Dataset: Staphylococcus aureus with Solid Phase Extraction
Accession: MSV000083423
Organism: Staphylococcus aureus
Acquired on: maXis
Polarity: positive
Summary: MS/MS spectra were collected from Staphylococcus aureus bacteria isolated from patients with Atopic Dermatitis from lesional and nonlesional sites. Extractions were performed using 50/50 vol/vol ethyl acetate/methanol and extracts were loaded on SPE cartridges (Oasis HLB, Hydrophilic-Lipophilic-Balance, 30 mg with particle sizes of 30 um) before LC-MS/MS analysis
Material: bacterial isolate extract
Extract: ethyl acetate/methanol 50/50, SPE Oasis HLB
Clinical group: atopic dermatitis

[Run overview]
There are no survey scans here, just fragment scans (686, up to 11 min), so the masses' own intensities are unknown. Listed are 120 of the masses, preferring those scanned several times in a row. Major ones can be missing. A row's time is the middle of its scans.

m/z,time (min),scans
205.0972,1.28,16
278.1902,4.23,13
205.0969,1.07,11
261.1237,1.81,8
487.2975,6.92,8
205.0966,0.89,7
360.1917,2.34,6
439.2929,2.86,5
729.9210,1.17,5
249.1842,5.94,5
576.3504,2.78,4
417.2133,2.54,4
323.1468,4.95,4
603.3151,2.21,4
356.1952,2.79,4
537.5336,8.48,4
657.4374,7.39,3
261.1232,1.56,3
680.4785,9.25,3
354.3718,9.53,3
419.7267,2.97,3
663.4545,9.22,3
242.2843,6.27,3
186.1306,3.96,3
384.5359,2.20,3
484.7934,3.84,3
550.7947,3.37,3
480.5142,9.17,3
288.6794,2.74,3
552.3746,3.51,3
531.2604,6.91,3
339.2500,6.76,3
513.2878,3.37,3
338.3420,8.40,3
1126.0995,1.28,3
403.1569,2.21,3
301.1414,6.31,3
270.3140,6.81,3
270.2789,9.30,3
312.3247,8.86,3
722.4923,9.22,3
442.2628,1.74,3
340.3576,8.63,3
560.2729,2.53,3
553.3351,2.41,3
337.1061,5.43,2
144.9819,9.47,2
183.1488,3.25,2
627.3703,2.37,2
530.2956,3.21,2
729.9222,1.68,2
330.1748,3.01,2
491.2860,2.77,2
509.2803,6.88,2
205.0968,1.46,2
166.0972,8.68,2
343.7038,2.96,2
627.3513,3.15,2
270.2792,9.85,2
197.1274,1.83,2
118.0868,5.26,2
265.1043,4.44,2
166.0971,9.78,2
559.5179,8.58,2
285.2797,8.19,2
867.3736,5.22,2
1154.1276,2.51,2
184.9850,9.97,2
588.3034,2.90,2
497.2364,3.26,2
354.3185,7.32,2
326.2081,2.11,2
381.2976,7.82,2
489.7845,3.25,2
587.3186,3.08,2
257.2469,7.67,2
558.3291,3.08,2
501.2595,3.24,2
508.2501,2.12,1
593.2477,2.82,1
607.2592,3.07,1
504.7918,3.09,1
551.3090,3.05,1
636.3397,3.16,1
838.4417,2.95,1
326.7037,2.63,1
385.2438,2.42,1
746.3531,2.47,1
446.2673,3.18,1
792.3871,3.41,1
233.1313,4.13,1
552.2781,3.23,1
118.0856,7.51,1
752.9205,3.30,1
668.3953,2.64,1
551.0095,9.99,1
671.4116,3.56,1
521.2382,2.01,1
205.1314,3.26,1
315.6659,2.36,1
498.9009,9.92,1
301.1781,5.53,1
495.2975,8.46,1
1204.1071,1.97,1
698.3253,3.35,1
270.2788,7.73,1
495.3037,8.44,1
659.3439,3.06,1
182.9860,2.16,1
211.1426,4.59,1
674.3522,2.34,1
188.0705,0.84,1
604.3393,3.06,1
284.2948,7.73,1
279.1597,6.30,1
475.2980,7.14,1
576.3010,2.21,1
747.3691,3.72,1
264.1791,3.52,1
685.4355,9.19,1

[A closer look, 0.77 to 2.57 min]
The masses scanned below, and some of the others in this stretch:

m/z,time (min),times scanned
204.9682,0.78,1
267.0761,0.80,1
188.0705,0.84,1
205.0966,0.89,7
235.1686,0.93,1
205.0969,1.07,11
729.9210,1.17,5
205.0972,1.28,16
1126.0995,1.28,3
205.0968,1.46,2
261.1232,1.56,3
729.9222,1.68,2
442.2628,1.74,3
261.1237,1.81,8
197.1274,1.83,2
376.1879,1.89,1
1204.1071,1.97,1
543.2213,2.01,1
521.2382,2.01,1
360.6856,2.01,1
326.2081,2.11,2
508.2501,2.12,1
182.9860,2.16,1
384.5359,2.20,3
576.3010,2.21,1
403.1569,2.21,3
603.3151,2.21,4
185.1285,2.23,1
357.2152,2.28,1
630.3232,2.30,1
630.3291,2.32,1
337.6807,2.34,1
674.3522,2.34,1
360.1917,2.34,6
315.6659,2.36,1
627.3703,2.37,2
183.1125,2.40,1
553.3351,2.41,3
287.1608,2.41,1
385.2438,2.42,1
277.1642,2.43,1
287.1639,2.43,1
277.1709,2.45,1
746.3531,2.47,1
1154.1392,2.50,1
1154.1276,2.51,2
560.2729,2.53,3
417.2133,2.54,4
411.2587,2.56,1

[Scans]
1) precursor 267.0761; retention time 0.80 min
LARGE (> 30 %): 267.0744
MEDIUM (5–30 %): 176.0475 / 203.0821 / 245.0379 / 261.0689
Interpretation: The ion is C10H16N2NaO3S+. Another ion of the same compound would help confirm this.

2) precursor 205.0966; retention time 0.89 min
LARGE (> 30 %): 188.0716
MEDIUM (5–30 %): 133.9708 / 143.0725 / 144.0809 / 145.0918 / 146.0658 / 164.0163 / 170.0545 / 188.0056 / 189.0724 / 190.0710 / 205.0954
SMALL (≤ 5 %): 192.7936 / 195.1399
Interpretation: Ion C11H13N2O2+, likely [M+H]+ of C11H12N2O2; structure open.
Assigned peaks: 205.0954: precursor; 188.0716: C11H10NO2+ loss of NH3; 144.0809: C10H10N+ loss of CH3NO2

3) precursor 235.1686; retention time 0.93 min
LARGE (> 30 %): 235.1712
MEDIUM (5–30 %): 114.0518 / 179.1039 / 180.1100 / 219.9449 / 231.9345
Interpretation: Best ion formula, uncertain: C15H23O2+. This scan alone may not settle the call.

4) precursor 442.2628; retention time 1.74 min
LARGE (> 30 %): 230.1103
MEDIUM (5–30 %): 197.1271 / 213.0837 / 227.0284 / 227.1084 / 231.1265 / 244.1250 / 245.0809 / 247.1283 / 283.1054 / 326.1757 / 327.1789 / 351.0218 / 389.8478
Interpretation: Ion C20H36N5O6+, likely [M+H]+ of C20H35N5O6; structure open. This scan alone may not settle the call.
Assigned peaks: 283.1054: C11H15N4O5+; 247.1283: C10H19N2O5+; 244.1250: C5H18N5O6+; 227.0284: C8H7N2O6+; 197.1271: C10H17N2O2+
Structure candidates for C20H35N5O6 [M+H]+, most likely first: CCC(C)C(N)C(=O)NC(C(=O)N1CCCC1C(=O)NC(CC(N)=O)C(=O)O)C(C)C (in silico) 8%; CC(C)CC(N)C(=O)NC(C(=O)N1CCCC1C(=O)NC(CC(N)=O)C(=O)O)C(C)C (in silico) 4%; not listed 88%

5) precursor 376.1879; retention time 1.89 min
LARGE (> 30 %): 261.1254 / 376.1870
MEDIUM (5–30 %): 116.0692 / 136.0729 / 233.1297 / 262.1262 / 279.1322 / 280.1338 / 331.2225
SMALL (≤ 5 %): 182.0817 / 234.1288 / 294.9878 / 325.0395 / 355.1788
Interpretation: Likely Pro-Tyr-Pro, O=C(NC(Cc1ccc(O)cc1)C(=O)N1CCCC1C(=O)O)C1CCCN1 or a close isomer (C19H25N3O5, [M+H]+).
Assigned peaks: 376.1870: precursor; 280.1338: C18H18NO2+; 279.1322: C14H19N2O4+ loss of C5H7NO; 182.0817: C9H12NO3+; 116.0692: C5H10NO2+

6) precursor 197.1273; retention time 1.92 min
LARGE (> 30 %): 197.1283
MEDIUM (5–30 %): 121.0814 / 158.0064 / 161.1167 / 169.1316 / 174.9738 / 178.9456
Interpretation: The ion is C10H17N2O2+. This scan alone may not settle the call.

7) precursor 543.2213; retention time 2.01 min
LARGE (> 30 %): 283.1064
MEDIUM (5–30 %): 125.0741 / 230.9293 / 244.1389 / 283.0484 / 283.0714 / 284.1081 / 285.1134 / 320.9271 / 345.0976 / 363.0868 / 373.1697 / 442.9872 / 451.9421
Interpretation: The ion is C28H32N4NaO6+. This scan alone may not settle the call.
Assigned peaks: 363.0868: C21H15O6+

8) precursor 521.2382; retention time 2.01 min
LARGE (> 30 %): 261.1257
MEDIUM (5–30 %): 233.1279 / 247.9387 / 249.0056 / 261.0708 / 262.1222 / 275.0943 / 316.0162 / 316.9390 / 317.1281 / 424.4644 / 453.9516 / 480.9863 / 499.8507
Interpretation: The ion is C28H33N4O6+. This scan alone may not settle the call.
Assigned peaks: 275.0943: C16H11N4O+; 262.1222: C18H16NO+; 261.1257: C19H17O+; 233.1279: C13H17N2O2+

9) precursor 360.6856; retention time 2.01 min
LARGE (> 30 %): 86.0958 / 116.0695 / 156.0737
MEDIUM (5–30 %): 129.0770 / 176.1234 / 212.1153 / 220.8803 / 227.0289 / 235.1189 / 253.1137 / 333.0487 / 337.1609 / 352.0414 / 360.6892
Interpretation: Small ions: 116.0695 C5H10NO2+, 86.0958 C5H12N+. No formula scored well. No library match.

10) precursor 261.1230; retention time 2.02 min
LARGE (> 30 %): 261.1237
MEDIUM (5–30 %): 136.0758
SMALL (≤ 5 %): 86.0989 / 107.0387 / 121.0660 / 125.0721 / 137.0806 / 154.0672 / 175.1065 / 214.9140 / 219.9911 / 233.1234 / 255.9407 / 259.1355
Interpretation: Ion C14H17N2O3+, likely [M+H]+ of C14H16N2O3; structure open.
Assigned peaks: 261.1237: precursor; 136.0758: C8H10NO+; 125.0721: C6H9N2O+; 121.0660: C8H9O+

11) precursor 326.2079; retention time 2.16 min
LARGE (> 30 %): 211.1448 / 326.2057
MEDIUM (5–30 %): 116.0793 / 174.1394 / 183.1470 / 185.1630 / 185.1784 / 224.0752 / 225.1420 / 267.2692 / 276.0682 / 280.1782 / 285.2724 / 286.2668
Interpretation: Best ion formula, uncertain: C16H28N3O4+. This scan alone may not settle the call.

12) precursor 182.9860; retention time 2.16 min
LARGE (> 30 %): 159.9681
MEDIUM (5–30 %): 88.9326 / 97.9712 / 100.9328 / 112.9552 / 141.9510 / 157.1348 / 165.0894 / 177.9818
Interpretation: Likely inorganic or metal-containing ion.

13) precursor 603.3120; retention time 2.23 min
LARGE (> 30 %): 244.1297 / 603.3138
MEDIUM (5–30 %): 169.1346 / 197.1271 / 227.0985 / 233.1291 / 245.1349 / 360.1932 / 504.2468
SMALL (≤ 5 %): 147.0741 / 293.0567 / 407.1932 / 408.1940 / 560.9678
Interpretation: Likely CC(C)C(N)C(=O)N1CCCC1C(=O)NC(Cc1ccc(O)cc1)C(=O)N1CCCC1C(=O)NC(CCC(N)=O)C(=O)O or a close isomer (C29H42N6O8, [M+H]+).
Assigned peaks: 603.3138: precursor; 504.2468: C24H34N5O7+ loss of C5H9NO; 227.0985: C5H15N4O6+; 197.1271: C10H17N2O2+; 169.1346: C9H17N2O+

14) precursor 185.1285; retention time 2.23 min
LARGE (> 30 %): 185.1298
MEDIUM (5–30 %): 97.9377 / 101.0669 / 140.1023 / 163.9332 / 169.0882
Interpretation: Best ion formula, uncertain: C9H17N2O2+. This scan alone may not settle the call.

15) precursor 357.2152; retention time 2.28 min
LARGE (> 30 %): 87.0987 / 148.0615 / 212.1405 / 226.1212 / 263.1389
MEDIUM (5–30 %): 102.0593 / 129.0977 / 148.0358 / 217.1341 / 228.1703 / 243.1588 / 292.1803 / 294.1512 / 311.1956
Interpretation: The ion is C16H29N4O5+. This scan alone may not settle the call.
Assigned peaks: 263.1389: C14H19N2O3+; 228.1703: C11H22N3O2+; 226.1212: C15H16NO+; 217.1341: C13H17N2O+; 148.0615: C5H10NO4+; 148.0358: C3H6N3O4+

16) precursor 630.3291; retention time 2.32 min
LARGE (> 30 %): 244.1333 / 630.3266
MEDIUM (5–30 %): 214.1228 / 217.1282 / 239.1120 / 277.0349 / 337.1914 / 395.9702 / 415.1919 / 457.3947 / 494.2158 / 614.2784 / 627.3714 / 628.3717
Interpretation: Ion C30H44N7O8+, likely [M+H]+ of C30H43N7O8; structure open. This scan alone may not settle the call.
Assigned peaks: 630.3266: precursor; 217.1282: C8H17N4O3+
Structure candidates for C30H43N7O8 [M+H]+, most likely first: NCCCCC(NC(=O)C1CCC(=O)N1)C(=O)NC(Cc1ccccc1)C(=O)N1CCCC1C(=O)NC(CCC(N)=O)C(=O)O (in silico) 16%; not listed 84%

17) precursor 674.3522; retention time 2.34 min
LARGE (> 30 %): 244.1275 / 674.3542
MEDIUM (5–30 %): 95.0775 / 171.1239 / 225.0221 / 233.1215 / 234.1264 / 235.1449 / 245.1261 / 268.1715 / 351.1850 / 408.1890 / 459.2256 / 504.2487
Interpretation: Ion C32H48N7O9+, likely [M+H]+ of C32H47N7O9; structure open. This scan alone may not settle the call.
Assigned peaks: 674.3542: precursor; 459.2256: C23H31N4O6+; 233.1215: C8H17N4O4+; 171.1239: C7H15N4O+
Structure candidates for C32H47N7O9 [M+H]+, most likely first: CC(N)C(=O)NC(C(=O)N1CCCC1C(=O)NC(Cc1ccc(O)cc1)C(=O)N1CCCC1C(=O)NC(CCC(N)=O)C(=O)O)C(C)C 25%; not listed 75%

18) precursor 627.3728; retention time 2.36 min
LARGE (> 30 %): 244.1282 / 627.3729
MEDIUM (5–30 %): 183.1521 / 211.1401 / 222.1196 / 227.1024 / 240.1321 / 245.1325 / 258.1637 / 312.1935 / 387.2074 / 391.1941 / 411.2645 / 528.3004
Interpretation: Ion C29H51N6O9+, likely [M+H]+ of C29H50N6O9; structure open. This scan alone may not settle the call.
Assigned peaks: 627.3729: precursor; 528.3004: C24H42N5O8+ loss of C5H9NO; 411.2645: C18H39N2O8+; 244.1282: C10H18N3O4+; 222.1196: C6H16N5O4+; 211.1401: C6H19N4O4+
Structure candidates for C29H50N6O9 [M+H]+, most likely first: CCC(C)C(NC(=O)C1CCCN1C(=O)C(N)C(C)C)C(=O)NC(C(=O)N1CCCC1C(=O)NC(C(=O)O)C(C)O)C(C)O 14%; not listed 86%

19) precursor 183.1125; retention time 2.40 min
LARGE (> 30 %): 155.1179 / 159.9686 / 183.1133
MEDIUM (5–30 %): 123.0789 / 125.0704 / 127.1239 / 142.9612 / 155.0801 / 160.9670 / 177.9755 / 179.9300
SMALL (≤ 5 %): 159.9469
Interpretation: Ion C9H15N2O2+, likely [M+H]+ of C9H14N2O2; structure open. This scan alone may not settle the call.
Assigned peaks: 183.1133: precursor; 155.1179: C8H15N2O+ loss of CO; 155.0801: C7H11N2O2+ loss of C2H4; 127.1239: C7H15N2+ loss of C2O2; 125.0704: C6H9N2O+ loss of C3H6O; 123.0789: C8H11O+ loss of CH4N2O

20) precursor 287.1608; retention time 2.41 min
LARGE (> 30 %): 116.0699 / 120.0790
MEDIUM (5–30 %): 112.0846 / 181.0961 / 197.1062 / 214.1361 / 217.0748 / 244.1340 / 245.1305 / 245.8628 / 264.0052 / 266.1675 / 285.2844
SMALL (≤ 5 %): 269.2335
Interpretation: Ion C13H23N2O5+, likely [M+H]+ of C13H22N2O5; structure open. This scan alone may not settle the call.
Assigned peaks: 197.1062: C13H13N2+; 181.0961: C9H13N2O2+; 120.0790: C8H10N+; 116.0699: C5H10NO2+

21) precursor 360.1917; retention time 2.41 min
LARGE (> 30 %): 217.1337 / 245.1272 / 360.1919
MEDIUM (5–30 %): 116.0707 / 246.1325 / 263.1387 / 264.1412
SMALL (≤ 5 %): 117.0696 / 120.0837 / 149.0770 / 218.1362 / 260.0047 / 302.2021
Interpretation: Likely Pro-Phe-Pro, O=C(NC(Cc1ccccc1)C(=O)N1CCCC1C(=O)O)C1CCCN1 or a close isomer (C19H25N3O4, [M+H]+). Likely class: Polypeptides.
Assigned peaks: 360.1919: precursor; 263.1387: C14H19N2O3+ loss of C5H7NO; 245.1272: C14H17N2O2+; 217.1337: C13H17N2O+; 116.0707: C5H10NO2+

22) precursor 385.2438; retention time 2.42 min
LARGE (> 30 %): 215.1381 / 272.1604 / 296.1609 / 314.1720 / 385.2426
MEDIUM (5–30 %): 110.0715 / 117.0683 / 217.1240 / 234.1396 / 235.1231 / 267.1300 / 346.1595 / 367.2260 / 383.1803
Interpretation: Ion C18H33N4O5+, likely [M+H]+ of C18H32N4O5; structure open. This scan alone may not settle the call.
Assigned peaks: 385.2426: precursor; 314.1720: C14H24N3O5+ loss of C4H9N; 296.1609: C14H22N3O4+ loss of C4H11NO; 267.1300: C13H19N2O4+; 215.1381: C10H19N2O3+; 117.0683: C9H9+; 110.0715: C5H8N3+
Structure candidates for C18H32N4O5 [M+H]+, most likely first: CCC(C)C(N)C(=O)NCC(=O)N1CCCC1C(=O)NC(C(=O)O)C(C)C (in silico) 6%; CC(C)CC(N)C(=O)NCC(=O)N1CCCC1C(=O)NC(C(=O)O)C(C)C (in silico) 6%; not listed 88%

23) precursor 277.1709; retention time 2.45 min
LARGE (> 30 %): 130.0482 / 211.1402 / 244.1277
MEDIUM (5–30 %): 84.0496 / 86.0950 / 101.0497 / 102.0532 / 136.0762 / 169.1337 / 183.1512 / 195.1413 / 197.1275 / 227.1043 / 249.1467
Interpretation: Small ions: 102.0532 C4H8NO2+, 86.0950 C5H12N+. No formula scored well. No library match.

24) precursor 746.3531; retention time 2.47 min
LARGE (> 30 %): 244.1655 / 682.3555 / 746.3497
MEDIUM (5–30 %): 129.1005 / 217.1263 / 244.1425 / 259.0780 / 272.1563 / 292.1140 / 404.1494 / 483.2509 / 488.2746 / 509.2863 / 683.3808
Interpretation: Ion C35H52N7O9S+, likely [M+H]+ of C35H51N7O9S; structure open. This scan alone may not settle the call.
Assigned peaks: 746.3497: precursor; 683.3808: C35H51N6O8+ loss of HNOS; 244.1655: C11H22N3O3+; 244.1425: C14H18N3O+
Structure candidates for C35H51N7O9S [M+H]+, most likely first: CS(=O)CCC(NC(=O)C1CCC(=O)N1)C(=O)N1CCCC1C(=O)NC(Cc1ccccc1)C(=O)N1CCCC1C(=O)NC(CCCCN)C(=O)O (in silico) 18%; not listed 82%

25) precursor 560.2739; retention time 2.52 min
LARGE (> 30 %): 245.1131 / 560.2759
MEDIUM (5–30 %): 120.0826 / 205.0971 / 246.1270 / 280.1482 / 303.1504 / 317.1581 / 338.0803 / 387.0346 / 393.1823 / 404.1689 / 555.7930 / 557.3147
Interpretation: [M+H]+ of C27H37N5O8; a weak lead is CC(N)C(=O)N1CCCC1C(=O)NC(Cc1ccccc1)C(=O)N1CCCC1C(=O)NC(CCC(=O)O)C(=O)O or something close to it. This scan alone may not settle the call.
Assigned peaks: 560.2759: precursor; 404.1689: C21H26NO7+; 280.1482: C10H22N3O6+; 246.1270: C18H16N+; 245.1131: C10H17N2O5+; 205.0971: C11H13N2O2+

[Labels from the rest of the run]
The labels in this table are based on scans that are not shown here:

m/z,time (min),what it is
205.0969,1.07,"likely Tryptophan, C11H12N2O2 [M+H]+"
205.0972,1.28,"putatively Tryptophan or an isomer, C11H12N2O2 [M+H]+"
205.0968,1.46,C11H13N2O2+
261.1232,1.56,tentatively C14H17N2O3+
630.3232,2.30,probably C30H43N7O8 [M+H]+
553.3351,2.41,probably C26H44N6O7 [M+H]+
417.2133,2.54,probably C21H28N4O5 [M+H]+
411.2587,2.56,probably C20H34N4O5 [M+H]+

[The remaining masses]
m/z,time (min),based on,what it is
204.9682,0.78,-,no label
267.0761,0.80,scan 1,probably C10H16N2NaO3S+
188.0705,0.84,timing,probably [M+H-NH3]+ of the molecule that gives 205.0966 (C11H12N2O2)
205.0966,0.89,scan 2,probably C11H12N2O2 [M+H]+
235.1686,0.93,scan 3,tentatively C15H23O2+
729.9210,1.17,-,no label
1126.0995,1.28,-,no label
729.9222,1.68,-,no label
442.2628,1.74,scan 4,probably C20H35N5O6 [M+H]+
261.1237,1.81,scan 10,probably C14H16N2O3 [M+H]+
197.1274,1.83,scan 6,probably C10H17N2O2+
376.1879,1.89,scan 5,"likely Pro-Tyr-Pro or an isomer, C19H25N3O5 [M+H]+"
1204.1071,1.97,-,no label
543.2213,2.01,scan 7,probably C28H32N4NaO6+
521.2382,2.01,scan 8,probably C28H33N4O6+
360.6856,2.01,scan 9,no label
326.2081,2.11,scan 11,tentatively C16H28N3O4+
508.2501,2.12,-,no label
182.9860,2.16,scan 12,probably an inorganic or metal-containing ion
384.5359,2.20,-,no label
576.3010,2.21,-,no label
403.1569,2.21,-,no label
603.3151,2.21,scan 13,"likely CC(C)C(N)C(=O)N1CCCC1C(=O)NC(Cc1ccc(O)cc1)C(=O)N1CCCC1C(=O)NC(CCC(N)=O)C(=O)O or an isomer, C29H42N6O8 [M+H]+"
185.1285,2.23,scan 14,tentatively C9H17N2O2+
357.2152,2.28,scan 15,probably C16H29N4O5+
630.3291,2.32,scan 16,probably C30H43N7O8 [M+H]+
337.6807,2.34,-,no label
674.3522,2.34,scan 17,probably C32H47N7O9 [M+H]+
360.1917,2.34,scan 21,"likely Pro-Phe-Pro or an isomer, C19H25N3O4 [M+H]+"
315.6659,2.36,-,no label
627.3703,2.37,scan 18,probably C29H50N6O9 [M+H]+
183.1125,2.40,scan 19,probably C9H14N2O2 [M+H]+
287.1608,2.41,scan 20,probably C13H22N2O5 [M+H]+
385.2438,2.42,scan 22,probably C18H32N4O5 [M+H]+
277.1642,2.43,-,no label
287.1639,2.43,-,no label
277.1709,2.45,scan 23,no label
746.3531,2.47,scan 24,probably C35H51N7O9S [M+H]+
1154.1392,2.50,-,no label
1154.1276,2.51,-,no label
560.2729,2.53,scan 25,"tentatively CC(N)C(=O)N1CCCC1C(=O)NC(Cc1ccccc1)C(=O)N1CCCC1C(=O)NC(CCC(=O)O)C(=O)O or an isomer, C27H37N5O8 [M+H]+"

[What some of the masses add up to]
- At 0.89 min, 2 masses probably come from one molecule, C11H12N2O2: 205.0966 [M+H]+ and 188.0705 [M+H-NH3]+.